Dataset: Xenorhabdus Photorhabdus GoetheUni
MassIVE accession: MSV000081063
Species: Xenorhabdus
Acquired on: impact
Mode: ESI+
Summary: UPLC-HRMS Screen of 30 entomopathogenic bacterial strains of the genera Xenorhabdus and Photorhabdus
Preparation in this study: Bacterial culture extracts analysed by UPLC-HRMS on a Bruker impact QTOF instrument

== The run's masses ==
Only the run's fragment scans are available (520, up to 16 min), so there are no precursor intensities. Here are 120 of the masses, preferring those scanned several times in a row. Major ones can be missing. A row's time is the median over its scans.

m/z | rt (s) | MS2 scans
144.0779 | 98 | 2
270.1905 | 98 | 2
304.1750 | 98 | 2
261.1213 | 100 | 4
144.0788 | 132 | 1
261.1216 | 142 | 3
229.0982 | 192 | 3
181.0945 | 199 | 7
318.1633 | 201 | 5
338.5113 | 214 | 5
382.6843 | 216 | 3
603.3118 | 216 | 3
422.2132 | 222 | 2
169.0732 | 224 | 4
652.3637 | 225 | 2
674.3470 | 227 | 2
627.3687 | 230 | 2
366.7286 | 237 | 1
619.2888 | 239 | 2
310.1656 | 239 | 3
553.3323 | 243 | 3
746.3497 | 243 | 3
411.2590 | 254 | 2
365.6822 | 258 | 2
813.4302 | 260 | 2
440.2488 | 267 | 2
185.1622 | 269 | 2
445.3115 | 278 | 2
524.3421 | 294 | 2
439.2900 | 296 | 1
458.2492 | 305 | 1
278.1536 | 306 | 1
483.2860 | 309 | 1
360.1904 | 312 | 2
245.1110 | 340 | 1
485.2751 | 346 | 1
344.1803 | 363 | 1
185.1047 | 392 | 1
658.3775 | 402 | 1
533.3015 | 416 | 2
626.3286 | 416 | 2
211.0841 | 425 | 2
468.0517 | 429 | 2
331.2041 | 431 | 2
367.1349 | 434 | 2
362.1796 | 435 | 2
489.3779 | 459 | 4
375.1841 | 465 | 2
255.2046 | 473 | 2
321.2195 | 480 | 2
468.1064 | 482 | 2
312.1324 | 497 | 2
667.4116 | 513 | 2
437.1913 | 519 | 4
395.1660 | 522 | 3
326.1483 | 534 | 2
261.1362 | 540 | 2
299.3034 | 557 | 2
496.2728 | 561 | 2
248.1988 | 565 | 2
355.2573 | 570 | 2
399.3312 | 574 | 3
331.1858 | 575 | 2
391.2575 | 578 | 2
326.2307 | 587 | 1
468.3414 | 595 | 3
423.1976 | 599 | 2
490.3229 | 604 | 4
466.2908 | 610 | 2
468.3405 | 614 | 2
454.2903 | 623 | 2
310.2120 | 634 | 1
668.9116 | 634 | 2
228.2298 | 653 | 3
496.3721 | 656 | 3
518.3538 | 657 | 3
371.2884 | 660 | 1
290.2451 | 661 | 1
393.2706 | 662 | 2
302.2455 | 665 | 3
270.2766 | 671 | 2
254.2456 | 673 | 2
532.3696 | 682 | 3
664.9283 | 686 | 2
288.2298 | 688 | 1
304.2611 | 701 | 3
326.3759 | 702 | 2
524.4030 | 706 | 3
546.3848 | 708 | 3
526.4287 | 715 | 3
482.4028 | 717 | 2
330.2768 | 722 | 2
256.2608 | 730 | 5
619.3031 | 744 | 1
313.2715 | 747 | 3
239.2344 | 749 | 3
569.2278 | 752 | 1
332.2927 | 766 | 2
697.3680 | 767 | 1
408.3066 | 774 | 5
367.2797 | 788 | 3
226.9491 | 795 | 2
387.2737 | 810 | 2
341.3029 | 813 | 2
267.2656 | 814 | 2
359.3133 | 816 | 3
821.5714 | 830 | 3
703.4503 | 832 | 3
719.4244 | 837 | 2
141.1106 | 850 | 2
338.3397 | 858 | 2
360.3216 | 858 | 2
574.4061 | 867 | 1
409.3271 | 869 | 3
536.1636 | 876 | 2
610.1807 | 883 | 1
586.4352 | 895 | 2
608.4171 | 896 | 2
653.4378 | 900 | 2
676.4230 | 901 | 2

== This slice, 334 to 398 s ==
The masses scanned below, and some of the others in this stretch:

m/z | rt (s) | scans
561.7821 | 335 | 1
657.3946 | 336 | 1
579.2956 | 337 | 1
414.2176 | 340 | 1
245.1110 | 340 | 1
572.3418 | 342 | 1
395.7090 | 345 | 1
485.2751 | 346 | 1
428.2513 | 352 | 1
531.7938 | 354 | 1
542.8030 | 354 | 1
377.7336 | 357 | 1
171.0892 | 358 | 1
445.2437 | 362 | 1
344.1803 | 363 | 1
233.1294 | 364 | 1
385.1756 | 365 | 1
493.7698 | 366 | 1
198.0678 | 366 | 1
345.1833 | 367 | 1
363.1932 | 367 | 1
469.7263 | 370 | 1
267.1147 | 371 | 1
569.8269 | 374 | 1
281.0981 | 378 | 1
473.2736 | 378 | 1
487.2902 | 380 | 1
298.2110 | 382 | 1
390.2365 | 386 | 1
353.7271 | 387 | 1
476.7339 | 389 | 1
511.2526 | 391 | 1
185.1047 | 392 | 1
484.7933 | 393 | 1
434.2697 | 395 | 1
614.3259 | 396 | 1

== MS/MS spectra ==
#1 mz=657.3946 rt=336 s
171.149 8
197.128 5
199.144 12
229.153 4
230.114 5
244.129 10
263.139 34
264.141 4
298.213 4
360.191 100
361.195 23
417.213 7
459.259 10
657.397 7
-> [M+H]+ of C34H52N6O7; probably CC(C)C(N)C(=O)NC(C(=O)NC(C(=O)N1CCCC1C(=O)N1CCCC1C(=O)NC(Cc1ccccc1)C(=O)O)C(C)C)C(C)C or a near isomer.
Annotated peaks: 298.213 C20H28NO+; 360.191 C24H26NO2+; 459.259 C24H35N4O5+ loss of C10H18N2O2; 657.397 precursor

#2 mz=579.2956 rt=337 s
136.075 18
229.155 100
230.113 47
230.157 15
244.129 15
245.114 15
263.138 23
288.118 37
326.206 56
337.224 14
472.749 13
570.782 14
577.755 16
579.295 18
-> Fragments with one fitting formula: 136.075 C8H10NO+. Possible markers: 136.075 (tyrosine immonium).

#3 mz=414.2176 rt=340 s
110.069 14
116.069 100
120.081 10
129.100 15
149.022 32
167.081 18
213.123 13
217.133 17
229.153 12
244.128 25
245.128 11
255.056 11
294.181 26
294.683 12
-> Fragments with one fitting formula: 120.081 C8H10N+, 116.069 C5H10NO2+.

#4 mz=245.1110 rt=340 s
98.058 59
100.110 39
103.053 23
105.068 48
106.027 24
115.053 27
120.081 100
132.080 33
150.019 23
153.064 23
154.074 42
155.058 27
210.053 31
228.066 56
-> Fragments with one fitting formula: 132.080 C9H10N+, 120.081 C8H10N+, 115.053 C9H7+, 103.053 C8H7+. Possible markers: 120.081 (phenylalanine immonium).

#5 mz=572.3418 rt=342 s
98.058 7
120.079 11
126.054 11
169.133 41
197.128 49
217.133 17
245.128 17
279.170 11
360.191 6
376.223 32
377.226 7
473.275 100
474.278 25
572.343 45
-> Tentatively CC(C)CC(NC(=O)C(Cc1ccccc1)NC(=O)C1CCCN1C(=O)C1CCCN1C(=O)C(N)C(C)C)C(=O)O or a related isomer (C30H45N5O6, [M+H]+).
Annotated peaks: 98.058 C5H8NO+; 120.079 C8H10N+; 126.054 C6H8NO2+; 279.170 C18H21N3+•; 376.223 C25H30NO2+ loss of C5H16N4O4; 572.343 precursor

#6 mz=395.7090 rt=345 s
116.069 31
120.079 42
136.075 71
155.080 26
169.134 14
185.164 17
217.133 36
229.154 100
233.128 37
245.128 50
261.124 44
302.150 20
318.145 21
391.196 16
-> Fragments with one fitting formula: 120.079 C8H10N+, 116.069 C5H10NO2+. Possible markers: 120.079 (phenylalanine immonium).

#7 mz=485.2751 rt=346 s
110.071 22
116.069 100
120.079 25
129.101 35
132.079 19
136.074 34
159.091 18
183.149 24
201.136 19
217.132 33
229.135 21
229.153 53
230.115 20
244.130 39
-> Ion formula probably C26H37N4O5+. This scan alone may not settle the call.
Annotated peaks: 110.071 C5H8N3+; 116.069 C5H10NO2+; 120.079 C8H10N+; 129.101 C6H13N2O+; 132.079 C9H10N+; 136.074 C8H10NO+; 159.091 C10H11N2+; 201.136 C13H17N2+; 217.132 C13H17N2O+; 229.153 C11H21N2O3+; 230.115 C14H16NO2+

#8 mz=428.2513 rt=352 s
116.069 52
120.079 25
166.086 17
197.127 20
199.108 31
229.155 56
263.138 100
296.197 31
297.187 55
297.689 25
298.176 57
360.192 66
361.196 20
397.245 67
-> Fragments with one fitting formula: 166.086 C9H12NO2+, 116.069 C5H10NO2+. Ranked ion formulas (unconfirmed): C24H34N3O4+ 0.23.

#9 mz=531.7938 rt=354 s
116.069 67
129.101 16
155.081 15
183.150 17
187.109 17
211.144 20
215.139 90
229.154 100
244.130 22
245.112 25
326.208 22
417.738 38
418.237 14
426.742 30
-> Fragments with one fitting formula: 116.069 C5H10NO2+.

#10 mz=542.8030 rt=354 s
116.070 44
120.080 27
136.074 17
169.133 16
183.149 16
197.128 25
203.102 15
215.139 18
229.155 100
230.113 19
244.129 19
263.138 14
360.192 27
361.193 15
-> Fragments with one fitting formula: 169.133 C9H17N2O+, 120.080 C8H10N+, 116.070 C5H10NO2+. Possible markers: 120.080 (phenylalanine immonium).

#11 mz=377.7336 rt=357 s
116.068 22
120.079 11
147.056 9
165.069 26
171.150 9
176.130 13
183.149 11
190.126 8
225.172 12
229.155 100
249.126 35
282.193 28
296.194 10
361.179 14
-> Unknown.

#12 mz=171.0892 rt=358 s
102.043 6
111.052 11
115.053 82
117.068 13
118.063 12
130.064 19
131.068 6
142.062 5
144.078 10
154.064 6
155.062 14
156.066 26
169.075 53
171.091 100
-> Mass differences fit HCN to 144.078. Fragments with one fitting formula: 130.064 C9H8N+, 117.068 C9H9+, 115.053 C9H7+. Possible markers: 130.064 (indole methylene).

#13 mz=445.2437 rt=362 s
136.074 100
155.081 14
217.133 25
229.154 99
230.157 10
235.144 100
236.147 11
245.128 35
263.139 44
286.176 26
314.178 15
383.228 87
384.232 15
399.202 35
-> Mass differences fit C2H6O to 399.202.

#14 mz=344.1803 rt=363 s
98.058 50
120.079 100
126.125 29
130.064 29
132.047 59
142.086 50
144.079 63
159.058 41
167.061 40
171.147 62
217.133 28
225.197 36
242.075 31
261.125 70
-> Ion formula probably C18H27NNaO4+.

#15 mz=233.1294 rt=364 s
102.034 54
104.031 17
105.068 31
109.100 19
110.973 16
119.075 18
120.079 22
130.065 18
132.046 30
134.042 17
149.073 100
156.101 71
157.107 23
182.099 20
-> Ion formula probably C10H21N2O2S+. This spectrum alone may not be enough to confirm it.

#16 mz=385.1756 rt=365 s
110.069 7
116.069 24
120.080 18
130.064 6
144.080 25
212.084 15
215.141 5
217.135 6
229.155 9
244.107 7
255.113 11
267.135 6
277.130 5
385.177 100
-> Fragments with one fitting formula: 144.080 C10H10N+, 130.064 C9H8N+, 120.080 C8H10N+, 116.069 C5H10NO2+. Possible markers: 130.064 (indole methylene), 120.080 (phenylalanine immonium).

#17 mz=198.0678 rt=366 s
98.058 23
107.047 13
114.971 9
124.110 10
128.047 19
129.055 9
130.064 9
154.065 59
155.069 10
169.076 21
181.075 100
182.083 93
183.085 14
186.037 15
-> No confident match or formula.

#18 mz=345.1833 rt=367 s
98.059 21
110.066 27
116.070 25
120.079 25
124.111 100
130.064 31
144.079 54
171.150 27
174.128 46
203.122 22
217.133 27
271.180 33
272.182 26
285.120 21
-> Fragments with one fitting formula: 144.079 C10H10N+, 130.064 C9H8N+, 124.111 C8H14N+, 116.070 C5H10NO2+, 98.059 C5H8NO+. Possible markers: 130.064 (indole methylene).

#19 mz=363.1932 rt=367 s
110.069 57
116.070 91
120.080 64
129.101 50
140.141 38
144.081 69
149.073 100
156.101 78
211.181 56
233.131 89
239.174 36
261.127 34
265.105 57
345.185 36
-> Fragments with one fitting formula: 156.101 C8H14NO2+, 140.141 C9H18N+, 120.080 C8H10N+, 116.070 C5H10NO2+. Possible markers: 120.080 (phenylalanine immonium).

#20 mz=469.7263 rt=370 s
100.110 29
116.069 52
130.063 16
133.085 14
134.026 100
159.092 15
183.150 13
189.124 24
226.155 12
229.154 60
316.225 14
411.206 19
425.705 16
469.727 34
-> Fragments with one fitting formula: 130.063 C9H8N+, 116.069 C5H10NO2+. Possible markers: 130.063 (indole methylene).

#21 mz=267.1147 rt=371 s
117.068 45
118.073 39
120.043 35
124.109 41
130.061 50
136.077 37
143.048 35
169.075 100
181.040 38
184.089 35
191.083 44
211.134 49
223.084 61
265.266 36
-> Fragments with one fitting formula: 117.068 C9H9+.

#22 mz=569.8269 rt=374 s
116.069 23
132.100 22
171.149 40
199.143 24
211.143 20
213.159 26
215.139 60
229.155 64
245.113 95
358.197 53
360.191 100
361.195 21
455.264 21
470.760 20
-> Fragments with one fitting formula: 116.069 C5H10NO2+.

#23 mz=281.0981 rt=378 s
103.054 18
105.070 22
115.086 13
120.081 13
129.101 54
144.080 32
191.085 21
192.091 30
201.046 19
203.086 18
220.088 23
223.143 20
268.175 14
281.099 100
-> Fragments with one fitting formula: 129.101 C6H13N2O+, 115.086 C5H11N2O+, 105.070 C8H9+, 103.054 C8H7+.

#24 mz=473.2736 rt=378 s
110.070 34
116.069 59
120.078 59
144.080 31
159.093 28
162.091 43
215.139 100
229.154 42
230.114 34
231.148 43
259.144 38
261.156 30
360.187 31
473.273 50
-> Ion formula probably C25H37N4O5+. This scan alone may not settle the call.
Annotated peaks: 110.070 C5H8N3+; 116.069 C5H10NO2+; 144.080 C10H10N+; 215.139 C13H17N3+•; 229.154 C11H21N2O3+; 231.148 C14H19N2O+; 259.144 C20H19+; 261.156 C15H21N2O2+; 360.187 C19H26N3O4+ loss of C6H11NO; 473.273 precursor

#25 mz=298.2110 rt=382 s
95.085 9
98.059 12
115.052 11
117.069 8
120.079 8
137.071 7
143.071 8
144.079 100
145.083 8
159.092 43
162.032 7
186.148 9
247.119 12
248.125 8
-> Fragments with one fitting formula: 120.079 C8H10N+, 117.069 C9H9+, 95.085 C7H11+.

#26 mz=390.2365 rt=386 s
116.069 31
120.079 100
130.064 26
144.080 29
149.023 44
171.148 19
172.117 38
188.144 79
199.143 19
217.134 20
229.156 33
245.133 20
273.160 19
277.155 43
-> Ion formula probably C21H32N3O4+. This scan alone may not settle the call.
Annotated peaks: 116.069 C5H10NO2+; 120.079 C8H10N+; 130.064 C9H8N+; 144.080 C10H10N+; 149.023 C8H5O3+; 171.148 C9H19N2O+; 199.143 C10H19N2O2+ loss of C11H13NO2; 229.156 C16H21O+ loss of C5H11N3O3

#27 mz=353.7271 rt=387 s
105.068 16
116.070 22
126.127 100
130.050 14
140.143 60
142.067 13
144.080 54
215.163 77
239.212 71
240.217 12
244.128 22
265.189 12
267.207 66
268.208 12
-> Fragments with one fitting formula: 144.080 C10H10N+, 126.127 C8H16N+, 116.070 C5H10NO2+, 105.068 C8H9+.

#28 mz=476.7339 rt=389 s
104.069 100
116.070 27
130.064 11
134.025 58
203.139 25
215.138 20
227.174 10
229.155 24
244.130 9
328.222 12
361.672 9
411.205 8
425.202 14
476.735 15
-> Fragments with one fitting formula: 130.064 C9H8N+, 116.070 C5H10NO2+, 104.069 C4H10NO2+.

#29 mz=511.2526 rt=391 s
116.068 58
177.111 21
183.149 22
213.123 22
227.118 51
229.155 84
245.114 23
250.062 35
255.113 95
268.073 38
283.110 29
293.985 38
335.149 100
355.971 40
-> C27H35N4O6+; most likely C27H34N4O6 as [M+H]+. No structure assigned. This scan alone may not settle the call.
Annotated peaks: 213.123 C13H15N3+•; 229.155 C14H19N3+•; 245.114 C15H17O3+; 255.113 C20H15+; 268.073 C19H10NO+

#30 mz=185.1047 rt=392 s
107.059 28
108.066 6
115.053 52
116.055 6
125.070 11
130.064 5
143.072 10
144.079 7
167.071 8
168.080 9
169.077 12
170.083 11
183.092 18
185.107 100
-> Mass differences fit C6H6 to 107.059. Fragments with one fitting formula: 144.079 C10H10N+, 130.064 C9H8N+, 115.053 C9H7+, 107.059 C6H7N2+.

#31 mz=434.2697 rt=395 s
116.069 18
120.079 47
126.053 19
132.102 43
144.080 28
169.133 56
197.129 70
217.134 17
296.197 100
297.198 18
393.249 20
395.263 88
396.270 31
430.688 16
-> Fragments with one fitting formula: 169.133 C9H17N2O+, 144.080 C10H10N+, 120.079 C8H10N+, 116.069 C5H10NO2+. Possible markers: 120.079 (phenylalanine immonium).

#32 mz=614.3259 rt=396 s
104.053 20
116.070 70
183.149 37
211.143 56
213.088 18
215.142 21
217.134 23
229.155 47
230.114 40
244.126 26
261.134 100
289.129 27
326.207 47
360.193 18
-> Fragments with one fitting formula: 116.070 C5H10NO2+.

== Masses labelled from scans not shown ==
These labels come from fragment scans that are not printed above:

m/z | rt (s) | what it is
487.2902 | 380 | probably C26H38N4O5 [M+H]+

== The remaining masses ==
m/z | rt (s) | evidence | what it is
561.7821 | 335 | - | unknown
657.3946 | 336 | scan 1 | likely CC(C)C(N)C(=O)NC(C(=O)NC(C(=O)N1CCCC1C(=O)N1CCCC1C(=O)NC(Cc1ccccc1)C(=O)O)C(C)C)C(C)C or an isomer, C34H52N6O7 [M+H]+
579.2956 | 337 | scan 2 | unknown
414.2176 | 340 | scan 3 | unknown
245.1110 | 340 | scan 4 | unknown
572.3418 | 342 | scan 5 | tentatively CC(C)CC(NC(=O)C(Cc1ccccc1)NC(=O)C1CCCN1C(=O)C1CCCN1C(=O)C(N)C(C)C)C(=O)O or an isomer, C30H45N5O6 [M+H]+
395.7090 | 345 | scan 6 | unknown
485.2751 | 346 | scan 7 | tentatively C26H37N4O5+
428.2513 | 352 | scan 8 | unknown
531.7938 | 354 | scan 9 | unknown
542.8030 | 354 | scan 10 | unknown
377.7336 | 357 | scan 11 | unknown
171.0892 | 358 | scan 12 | unknown
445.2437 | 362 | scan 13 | unknown
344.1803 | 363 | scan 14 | tentatively C18H27NNaO4+
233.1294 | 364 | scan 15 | tentatively C10H21N2O2S+
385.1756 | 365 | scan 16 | unknown
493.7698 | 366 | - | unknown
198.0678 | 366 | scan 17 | unknown
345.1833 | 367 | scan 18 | unknown
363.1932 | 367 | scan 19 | unknown
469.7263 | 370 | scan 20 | unknown
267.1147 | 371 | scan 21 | unknown
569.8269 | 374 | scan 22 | unknown
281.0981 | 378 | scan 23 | unknown
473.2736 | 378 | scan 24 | tentatively C25H37N4O5+
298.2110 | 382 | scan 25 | unknown
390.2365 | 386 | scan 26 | tentatively C21H32N3O4+
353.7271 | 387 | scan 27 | unknown
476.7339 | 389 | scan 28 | unknown
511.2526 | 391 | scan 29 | probably C27H34N4O6 [M+H]+
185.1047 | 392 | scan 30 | unknown
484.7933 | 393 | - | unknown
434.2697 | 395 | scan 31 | unknown
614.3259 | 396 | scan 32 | unknown